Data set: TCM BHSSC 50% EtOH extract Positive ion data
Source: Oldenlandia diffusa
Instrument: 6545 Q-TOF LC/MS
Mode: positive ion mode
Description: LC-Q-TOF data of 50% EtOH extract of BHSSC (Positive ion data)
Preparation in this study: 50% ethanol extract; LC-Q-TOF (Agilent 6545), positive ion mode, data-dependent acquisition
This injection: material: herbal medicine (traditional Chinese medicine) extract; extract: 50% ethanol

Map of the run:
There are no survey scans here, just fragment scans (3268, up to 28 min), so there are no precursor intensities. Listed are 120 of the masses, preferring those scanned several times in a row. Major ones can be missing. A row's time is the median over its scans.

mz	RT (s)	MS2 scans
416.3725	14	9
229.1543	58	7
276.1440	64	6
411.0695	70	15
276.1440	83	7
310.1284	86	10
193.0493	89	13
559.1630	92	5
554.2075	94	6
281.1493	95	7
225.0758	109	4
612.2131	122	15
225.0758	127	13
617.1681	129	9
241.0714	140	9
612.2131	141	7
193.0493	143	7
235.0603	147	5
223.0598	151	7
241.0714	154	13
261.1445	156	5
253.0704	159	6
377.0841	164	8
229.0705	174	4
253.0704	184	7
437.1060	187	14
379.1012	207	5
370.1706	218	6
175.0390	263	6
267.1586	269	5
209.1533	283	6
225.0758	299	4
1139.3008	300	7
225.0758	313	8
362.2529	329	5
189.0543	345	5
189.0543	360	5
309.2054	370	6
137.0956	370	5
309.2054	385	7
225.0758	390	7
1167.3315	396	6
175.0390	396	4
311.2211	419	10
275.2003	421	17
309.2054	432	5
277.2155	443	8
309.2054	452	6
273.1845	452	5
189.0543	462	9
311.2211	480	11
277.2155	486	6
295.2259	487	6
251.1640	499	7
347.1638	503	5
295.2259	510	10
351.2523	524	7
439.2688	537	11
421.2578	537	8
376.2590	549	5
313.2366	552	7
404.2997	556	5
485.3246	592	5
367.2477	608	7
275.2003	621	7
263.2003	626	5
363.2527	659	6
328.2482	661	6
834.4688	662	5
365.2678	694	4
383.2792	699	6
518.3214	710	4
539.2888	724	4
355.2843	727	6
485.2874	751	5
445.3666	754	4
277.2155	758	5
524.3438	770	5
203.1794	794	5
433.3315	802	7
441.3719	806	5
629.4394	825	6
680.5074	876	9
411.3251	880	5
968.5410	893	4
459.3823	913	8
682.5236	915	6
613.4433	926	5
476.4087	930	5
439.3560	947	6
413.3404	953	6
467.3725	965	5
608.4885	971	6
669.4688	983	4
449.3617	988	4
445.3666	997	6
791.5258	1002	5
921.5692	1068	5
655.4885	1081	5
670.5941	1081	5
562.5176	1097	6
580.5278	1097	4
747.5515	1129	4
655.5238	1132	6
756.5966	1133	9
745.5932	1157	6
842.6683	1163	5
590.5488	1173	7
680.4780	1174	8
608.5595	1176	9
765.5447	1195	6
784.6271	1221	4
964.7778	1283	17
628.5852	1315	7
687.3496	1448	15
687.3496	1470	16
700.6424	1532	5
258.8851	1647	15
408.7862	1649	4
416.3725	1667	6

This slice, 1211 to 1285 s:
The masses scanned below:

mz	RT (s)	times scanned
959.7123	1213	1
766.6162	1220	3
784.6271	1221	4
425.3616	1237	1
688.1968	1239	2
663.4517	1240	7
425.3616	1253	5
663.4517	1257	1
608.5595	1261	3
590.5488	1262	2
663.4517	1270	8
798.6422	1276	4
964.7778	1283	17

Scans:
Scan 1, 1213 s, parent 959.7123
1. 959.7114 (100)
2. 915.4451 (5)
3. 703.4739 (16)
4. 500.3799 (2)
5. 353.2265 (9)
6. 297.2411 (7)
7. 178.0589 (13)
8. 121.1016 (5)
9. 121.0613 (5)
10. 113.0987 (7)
Tentative composition C52H99N2O13+.

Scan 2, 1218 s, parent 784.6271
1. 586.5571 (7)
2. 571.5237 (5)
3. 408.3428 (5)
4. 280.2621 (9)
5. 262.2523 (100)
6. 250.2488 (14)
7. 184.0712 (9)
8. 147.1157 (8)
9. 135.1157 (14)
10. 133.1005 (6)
C45H86NO9+; most likely C45H85NO9 as [M+H]+. No structure assigned. (p = 0.92).
Fragment ions: 280.2621 = C18H34NO+; 262.2523 = C18H32N+; 147.1157 = C11H15+; 135.1157 = C10H15+

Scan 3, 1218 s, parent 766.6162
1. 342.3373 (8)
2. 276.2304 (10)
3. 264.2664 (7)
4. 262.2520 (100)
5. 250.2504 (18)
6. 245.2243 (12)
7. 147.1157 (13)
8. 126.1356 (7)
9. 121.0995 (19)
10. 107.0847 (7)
Lipid HexCer 39:3;O2 (C45H83NO8, [M+H]+); chains and positions are not fixed. (p = 0.92).
Fragment ions: 276.2304 = C18H30NO+; 264.2664 = C18H34N+; 262.2520 = C18H32N+; 245.2243 = C18H29+; 147.1157 = C11H15+; 107.0847 = C8H11+

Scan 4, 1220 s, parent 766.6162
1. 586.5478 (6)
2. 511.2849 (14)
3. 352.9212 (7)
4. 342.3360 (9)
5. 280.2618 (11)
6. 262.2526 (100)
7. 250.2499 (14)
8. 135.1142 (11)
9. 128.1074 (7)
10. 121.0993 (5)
Lipid HexCer 39:3;O2 (C45H83NO8, [M+H]+); chains and positions are not fixed. (p = 1.00).
Fragment ions: 342.3360 = C21H44NO2+; 280.2618 = C18H34NO+; 262.2526 = C18H32N+

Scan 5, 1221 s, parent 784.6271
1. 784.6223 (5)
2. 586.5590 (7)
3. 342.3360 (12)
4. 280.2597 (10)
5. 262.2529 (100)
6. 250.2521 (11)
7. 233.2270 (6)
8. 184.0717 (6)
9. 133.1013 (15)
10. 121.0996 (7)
The ion is C45H86NO9+. This ion alone may not settle the call.

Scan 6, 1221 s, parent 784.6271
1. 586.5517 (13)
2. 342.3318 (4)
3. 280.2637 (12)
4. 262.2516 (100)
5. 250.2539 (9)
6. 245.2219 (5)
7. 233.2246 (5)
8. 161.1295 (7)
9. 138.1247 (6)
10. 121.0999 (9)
Tentative composition C45H86NO9+. This ion alone may not settle the call. (p = 0.70).
Fragment ions: 586.5517 = C39H72NO2+; 262.2516 = C18H32N+; 233.2246 = C17H29+

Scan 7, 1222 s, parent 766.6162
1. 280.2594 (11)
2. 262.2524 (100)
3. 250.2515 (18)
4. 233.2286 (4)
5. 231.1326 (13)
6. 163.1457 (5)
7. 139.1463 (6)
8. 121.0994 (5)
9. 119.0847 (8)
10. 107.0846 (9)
Lipid HexCer 39:3;O2 (C45H83NO8, [M+H]+); chains and positions are not fixed. (p = 0.95).
Fragment ions: 262.2524 = C18H32N+; 250.2515 = C17H32N+; 119.0847 = C9H11+; 107.0846 = C8H11+

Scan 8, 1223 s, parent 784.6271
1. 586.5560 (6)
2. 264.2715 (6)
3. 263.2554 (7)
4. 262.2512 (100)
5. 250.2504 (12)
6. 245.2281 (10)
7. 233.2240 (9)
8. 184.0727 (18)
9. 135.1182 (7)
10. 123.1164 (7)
Tentative composition C45H86NO9+. This ion alone may not settle the call. (p = 0.66).
Fragment ions: 262.2512 = C18H32N+; 123.1164 = C9H15+

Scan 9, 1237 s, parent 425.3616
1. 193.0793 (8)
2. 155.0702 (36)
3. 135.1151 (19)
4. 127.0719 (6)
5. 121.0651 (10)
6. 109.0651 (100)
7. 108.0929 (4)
Tentatively DINCH, CC(C)CCCCCCOC(=O)C1CCCCC1C(=O)OCCCCCCC(C)C (C26H48O4, [M+H]+). This scan alone may not settle the call. (p = 0.57).
Chance of each structure for C26H48O4 [M+H]+: DINCH, CC(C)CCCCCCOC(=O)C1CCCCC1C(=O)OCCCCCCC(C)C (57%); dinonyl cyclohexane-1,2-dicarboxylate, CCCCCCCCCOC(=O)C1CCCCC1C(=O)OCCCCCCCCC (4%); other (39%)
Fragment ions: 155.0702 = C8H11O3+; 121.0651 = C8H9O+; 109.0651 = C7H9O+

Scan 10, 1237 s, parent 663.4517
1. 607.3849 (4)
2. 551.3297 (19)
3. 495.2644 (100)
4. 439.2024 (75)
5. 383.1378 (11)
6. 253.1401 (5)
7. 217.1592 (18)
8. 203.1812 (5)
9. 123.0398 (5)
Formula: undetermined. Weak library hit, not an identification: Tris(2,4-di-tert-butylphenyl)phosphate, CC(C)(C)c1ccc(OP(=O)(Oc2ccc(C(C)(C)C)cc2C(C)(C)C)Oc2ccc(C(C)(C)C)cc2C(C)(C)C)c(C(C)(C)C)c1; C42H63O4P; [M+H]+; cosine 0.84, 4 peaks.

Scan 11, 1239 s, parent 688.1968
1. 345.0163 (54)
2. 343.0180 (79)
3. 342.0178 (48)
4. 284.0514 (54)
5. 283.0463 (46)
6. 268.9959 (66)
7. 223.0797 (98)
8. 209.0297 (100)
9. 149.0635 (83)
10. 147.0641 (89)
Formula: undetermined. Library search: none.

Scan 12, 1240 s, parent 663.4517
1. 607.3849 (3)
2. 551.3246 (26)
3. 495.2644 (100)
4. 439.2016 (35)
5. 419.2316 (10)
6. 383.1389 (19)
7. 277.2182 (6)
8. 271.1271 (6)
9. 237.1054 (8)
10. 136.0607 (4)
Level 2: Tris(2,4-di-tert-butylphenyl)phosphate | C42H63O4P | [M+H]+ | CC(C)(C)c1ccc(OP(=O)(Oc2ccc(C(C)(C)C)cc2C(C)(C)C)Oc2ccc(C(C)(C)C)cc2C(C)(C)C)c(C(C)(C)C)c1.
Fragment ions: 551.3246 = C34H48O4P+; 495.2644 = C30H40O4P+; 439.2016 = C26H32O4P+; 383.1389 = C22H24O4P+

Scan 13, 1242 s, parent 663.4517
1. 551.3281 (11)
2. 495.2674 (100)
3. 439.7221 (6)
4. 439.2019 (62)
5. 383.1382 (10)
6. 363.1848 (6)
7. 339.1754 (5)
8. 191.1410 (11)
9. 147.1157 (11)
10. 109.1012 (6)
The ion is C42H64O4P+. This scan alone may not settle the call.

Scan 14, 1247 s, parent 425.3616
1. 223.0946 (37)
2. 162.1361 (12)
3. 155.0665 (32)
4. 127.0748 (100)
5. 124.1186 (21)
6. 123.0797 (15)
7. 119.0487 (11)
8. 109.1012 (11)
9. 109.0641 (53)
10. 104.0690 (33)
Tentatively DINCH, CC(C)CCCCCCOC(=O)C1CCCCC1C(=O)OCCCCCCC(C)C (C26H48O4, [M+H]+). (p = 0.62).
Chance of each structure for C26H48O4 [M+H]+: DINCH, CC(C)CCCCCCOC(=O)C1CCCCC1C(=O)OCCCCCCC(C)C (62%); dinonyl cyclohexane-1,2-dicarboxylate, CCCCCCCCCOC(=O)C1CCCCC1C(=O)OCCCCCCCCC (5%); other (33%)
Fragment ions: 127.0748 = C7H11O2+; 123.0797 = C8H11O+; 119.0487 = C8H7O+; 109.1012 = C8H13+; 109.0641 = C7H9O+

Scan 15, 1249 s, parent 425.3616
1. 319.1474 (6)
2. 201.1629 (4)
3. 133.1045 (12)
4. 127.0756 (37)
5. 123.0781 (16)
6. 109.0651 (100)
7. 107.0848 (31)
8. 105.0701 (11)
Tentatively DINCH, CC(C)CCCCCCOC(=O)C1CCCCC1C(=O)OCCCCCCC(C)C (C26H48O4, [M+H]+). This scan alone may not settle the call. (p = 0.57).
Chance of each structure for C26H48O4 [M+H]+: DINCH, CC(C)CCCCCCOC(=O)C1CCCCC1C(=O)OCCCCCCC(C)C (57%); dinonyl cyclohexane-1,2-dicarboxylate, CCCCCCCCCOC(=O)C1CCCCC1C(=O)OCCCCCCCCC (4%); other (39%)
Fragment ions: 201.1629 = C15H21+; 127.0756 = C7H11O2+; 109.0651 = C7H9O+; 107.0848 = C8H11+; 105.0701 = C8H9+

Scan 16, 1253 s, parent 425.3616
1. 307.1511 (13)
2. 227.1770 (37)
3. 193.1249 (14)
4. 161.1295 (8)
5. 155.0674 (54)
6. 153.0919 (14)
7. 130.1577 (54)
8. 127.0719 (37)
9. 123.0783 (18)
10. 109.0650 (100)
Tentatively DINCH, CC(C)CCCCCCOC(=O)C1CCCCC1C(=O)OCCCCCCC(C)C or a related isomer (C26H48O4, [M+H]+). Some main peaks are unassigned, so the spectrum may be mixed.

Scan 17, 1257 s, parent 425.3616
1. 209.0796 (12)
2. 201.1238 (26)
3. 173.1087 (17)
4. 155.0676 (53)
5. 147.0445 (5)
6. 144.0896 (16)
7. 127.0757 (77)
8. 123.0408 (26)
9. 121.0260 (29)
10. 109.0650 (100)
Tentative composition C26H49O4+. This scan alone may not settle the call.

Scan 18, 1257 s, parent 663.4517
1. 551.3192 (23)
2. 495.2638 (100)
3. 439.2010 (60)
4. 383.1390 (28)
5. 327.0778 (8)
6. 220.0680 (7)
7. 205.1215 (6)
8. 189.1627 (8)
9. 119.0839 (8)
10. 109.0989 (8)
Formula: undetermined. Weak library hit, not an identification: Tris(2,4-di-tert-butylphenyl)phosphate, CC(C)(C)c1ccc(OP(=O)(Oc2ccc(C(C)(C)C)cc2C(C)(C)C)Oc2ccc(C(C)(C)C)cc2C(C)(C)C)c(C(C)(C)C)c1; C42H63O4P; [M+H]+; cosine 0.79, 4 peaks.

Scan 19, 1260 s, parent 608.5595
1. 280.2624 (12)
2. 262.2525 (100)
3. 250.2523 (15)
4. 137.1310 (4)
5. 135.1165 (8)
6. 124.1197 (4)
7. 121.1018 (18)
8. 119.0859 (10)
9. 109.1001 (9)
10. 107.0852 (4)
C38H74NO4+; most likely C38H73NO4 as [M+H]+. No structure assigned. (p = 0.97).
Fragment ions: 280.2624 = C18H34NO+; 262.2525 = C18H32N+; 250.2523 = C17H32N+; 135.1165 = C10H15+; 119.0859 = C9H11+; 109.1001 = C8H13+; 107.0852 = C8H11+

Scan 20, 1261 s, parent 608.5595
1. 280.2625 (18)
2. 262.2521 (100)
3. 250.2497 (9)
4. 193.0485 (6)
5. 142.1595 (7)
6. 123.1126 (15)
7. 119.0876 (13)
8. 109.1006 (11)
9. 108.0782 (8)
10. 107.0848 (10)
Tentative formulas, best first: C38H74NO4+ 0.52. If C38H74NO4+: assigned ions: 280.2625 C18H34NO+, 262.2521 C18H32N+, 109.1006 C8H13+, 107.0848 C8H11+. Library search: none.

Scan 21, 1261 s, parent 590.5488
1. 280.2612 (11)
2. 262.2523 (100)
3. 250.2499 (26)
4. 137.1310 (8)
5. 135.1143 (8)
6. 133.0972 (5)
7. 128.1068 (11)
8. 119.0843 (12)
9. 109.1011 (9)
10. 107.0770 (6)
Tentatively the lipid Cer 38:2;O3 (C38H73NO4, [M+H-H2O]+). This ion alone may not settle the call. (p = 0.55).
Fragment ions: 280.2612 = C18H34NO+; 262.2523 = C18H32N+; 137.1310 = C10H17+; 128.1068 = C7H14NO+; 119.0843 = C9H11+; 109.1011 = C8H13+

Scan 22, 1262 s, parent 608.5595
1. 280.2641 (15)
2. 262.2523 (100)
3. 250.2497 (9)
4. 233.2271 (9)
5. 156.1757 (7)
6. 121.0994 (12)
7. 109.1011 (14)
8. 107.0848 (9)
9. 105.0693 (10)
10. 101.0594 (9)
Tentative formulas, best first: C38H74NO4+ 0.74. If C38H74NO4+: peaks explained: 262.2523 C18H32N+, 109.1011 C8H13+, 107.0848 C8H11+, 105.0693 C8H9+, 101.0594 C5H9O2+. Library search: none.

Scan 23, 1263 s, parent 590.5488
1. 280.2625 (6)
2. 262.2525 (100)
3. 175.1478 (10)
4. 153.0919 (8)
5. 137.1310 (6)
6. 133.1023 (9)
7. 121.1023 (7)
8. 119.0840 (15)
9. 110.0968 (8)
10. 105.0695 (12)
Tentatively the lipid Cer 38:2;O3 (C38H73NO4, [M+H-H2O]+). This ion alone may not settle the call. (p = 0.55).
Fragment ions: 280.2625 = C18H34NO+; 262.2525 = C18H32N+; 175.1478 = C13H19+; 137.1310 = C10H17+; 119.0840 = C9H11+; 110.0968 = C7H12N+; 105.0695 = C8H9+

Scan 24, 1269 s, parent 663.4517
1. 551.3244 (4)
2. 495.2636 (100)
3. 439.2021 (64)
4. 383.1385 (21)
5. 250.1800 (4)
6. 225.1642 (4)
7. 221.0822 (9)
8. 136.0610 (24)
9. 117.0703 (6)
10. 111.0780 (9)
Tentative composition C42H64O4P+. The call may need more than this one scan. (p = 0.73).
Chance of each structure for C42H63O4P [M+H]+: Tris(2,4-di-tert-butylphenyl)phosphate, CC(C)(C)c1ccc(OP(=O)(Oc2ccc(C(C)(C)C)cc2C(C)(C)C)Oc2ccc(C(C)(C)C)cc2C(C)(C)C)c(C(C)(C)C)c1 (12%); tris[4-(2,4,4-trimethylpentan-2-yl)phenyl] phosphate, CC(C)(C)CC(C)(C)c1ccc(OP(=O)(Oc2ccc(C(C)(C)CC(C)(C)C)cc2)Oc2ccc(C(C)(C)CC(C)(C)C)cc2)cc1 (3%); tris(4-octylphenyl) phosphate, CCCCCCCCc1ccc(OP(=O)(Oc2ccc(CCCCCCCC)cc2)Oc2ccc(CCCCCCCC)cc2)cc1 (3%); tris(3,5-ditert-butylphenyl) phosphate, CC(C)(C)c1cc(OP(=O)(Oc2cc(C(C)(C)C)cc(C(C)(C)C)c2)Oc2cc(C(C)(C)C)cc(C(C)(C)C)c2)cc(C(C)(C)C)c1 (3%); other (79%)
Fragment ions: 551.3244 = C34H48O4P+; 495.2636 = C30H40O4P+; 439.2021 = C26H32O4P+; 383.1385 = C22H24O4P+

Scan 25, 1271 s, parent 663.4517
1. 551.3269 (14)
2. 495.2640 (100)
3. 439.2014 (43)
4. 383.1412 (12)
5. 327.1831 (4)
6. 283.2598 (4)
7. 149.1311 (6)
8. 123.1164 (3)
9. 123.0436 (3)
Low-mass fragments fit 149.1311 C11H17+. Formula: undetermined. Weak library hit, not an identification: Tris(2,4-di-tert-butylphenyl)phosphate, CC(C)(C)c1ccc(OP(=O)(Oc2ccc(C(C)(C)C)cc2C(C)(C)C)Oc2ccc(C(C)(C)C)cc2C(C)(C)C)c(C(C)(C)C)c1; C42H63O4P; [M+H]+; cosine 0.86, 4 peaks.

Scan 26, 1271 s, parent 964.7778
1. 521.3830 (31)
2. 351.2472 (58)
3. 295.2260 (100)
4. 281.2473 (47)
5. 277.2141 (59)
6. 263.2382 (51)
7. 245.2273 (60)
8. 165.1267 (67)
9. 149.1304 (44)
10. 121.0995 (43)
Low-mass fragments fit 165.1267 C11H17O+. Formula: undetermined. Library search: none.

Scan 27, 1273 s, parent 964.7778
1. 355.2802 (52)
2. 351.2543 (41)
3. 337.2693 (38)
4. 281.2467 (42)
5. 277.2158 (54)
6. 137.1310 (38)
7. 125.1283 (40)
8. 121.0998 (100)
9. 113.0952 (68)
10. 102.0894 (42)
Low-mass fragments fit 113.0952 C7H13O+. Formula: undetermined. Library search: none.

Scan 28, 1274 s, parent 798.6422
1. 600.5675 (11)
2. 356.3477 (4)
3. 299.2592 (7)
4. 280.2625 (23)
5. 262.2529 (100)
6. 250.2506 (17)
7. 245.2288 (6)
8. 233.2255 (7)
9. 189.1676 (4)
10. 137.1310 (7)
The ion is C46H88NO9+.

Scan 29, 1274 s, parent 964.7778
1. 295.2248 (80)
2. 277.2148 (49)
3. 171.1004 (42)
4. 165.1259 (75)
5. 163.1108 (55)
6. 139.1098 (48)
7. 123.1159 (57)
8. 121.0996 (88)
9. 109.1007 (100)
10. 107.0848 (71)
Low-mass fragments fit 171.1004 C9H15O3+, 163.1108 C11H15O+, 123.1159 C9H15+, 109.1007 C8H13+, 107.0848 C8H11+. Formula: undetermined. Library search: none.

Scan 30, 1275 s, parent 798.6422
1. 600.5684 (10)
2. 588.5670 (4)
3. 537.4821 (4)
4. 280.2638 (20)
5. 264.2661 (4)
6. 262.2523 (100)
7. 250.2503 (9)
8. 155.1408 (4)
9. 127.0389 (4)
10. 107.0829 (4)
Tentatively the lipid HexCer 40:2;O3 (C46H87NO9, [M+H]+). (p = 0.62).
Fragment ions: 600.5684 = C40H74NO2+; 588.5670 = C39H74NO2+; 262.2523 = C18H32N+

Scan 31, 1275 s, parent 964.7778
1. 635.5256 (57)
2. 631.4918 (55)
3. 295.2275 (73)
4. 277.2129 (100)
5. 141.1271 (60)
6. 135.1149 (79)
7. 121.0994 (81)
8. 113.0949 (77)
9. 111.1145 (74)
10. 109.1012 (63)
Low-mass fragments fit 141.1271 C9H17O+, 109.1012 C8H13+. Formula: undetermined. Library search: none.

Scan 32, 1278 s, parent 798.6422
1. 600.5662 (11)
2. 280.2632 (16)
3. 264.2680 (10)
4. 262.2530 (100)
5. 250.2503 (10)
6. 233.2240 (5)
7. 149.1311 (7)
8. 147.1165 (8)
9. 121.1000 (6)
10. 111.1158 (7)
The ion is C46H88NO9+.

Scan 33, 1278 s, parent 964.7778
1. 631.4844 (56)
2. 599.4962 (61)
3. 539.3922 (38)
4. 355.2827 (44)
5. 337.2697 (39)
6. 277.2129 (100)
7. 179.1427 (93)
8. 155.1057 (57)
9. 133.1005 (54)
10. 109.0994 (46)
Low-mass fragments fit 155.1057 C9H15O2+. Formula: undetermined. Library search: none.

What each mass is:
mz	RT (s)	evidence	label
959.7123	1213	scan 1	tentatively C52H99N2O13+
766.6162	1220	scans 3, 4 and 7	HexCer 39:3;O2, C45H83NO8 [M+H]+
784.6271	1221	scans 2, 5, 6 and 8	probably C45H85NO9 [M+H]+
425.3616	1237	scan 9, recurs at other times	tentatively DINCH, C26H48O4 [M+H]+, usually a lab contaminant (perhaps background, or a peak's tail)
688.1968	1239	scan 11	not assigned
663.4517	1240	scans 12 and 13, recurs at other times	putatively Tris(2,4-di-tert-butylphenyl)phosphate, C42H63O4P [M+H]+, usually a lab contaminant (perhaps background, or a peak's tail)
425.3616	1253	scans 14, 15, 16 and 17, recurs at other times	tentatively DINCH, C26H48O4 [M+H]+, usually a lab contaminant (perhaps background, or a peak's tail)
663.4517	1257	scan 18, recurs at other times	not assigned (perhaps background, or a peak's tail)
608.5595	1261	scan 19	probably C38H73NO4 [M+H]+
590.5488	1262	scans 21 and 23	tentatively Cer 38:2;O3, C38H73NO4 [M+H-H2O]+
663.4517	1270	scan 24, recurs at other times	tentatively C42H64O4P+ (perhaps background, or a peak's tail)
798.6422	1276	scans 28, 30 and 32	tentatively HexCer 40:2;O3, C46H87NO9 [M+H]+
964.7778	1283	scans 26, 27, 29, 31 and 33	not assigned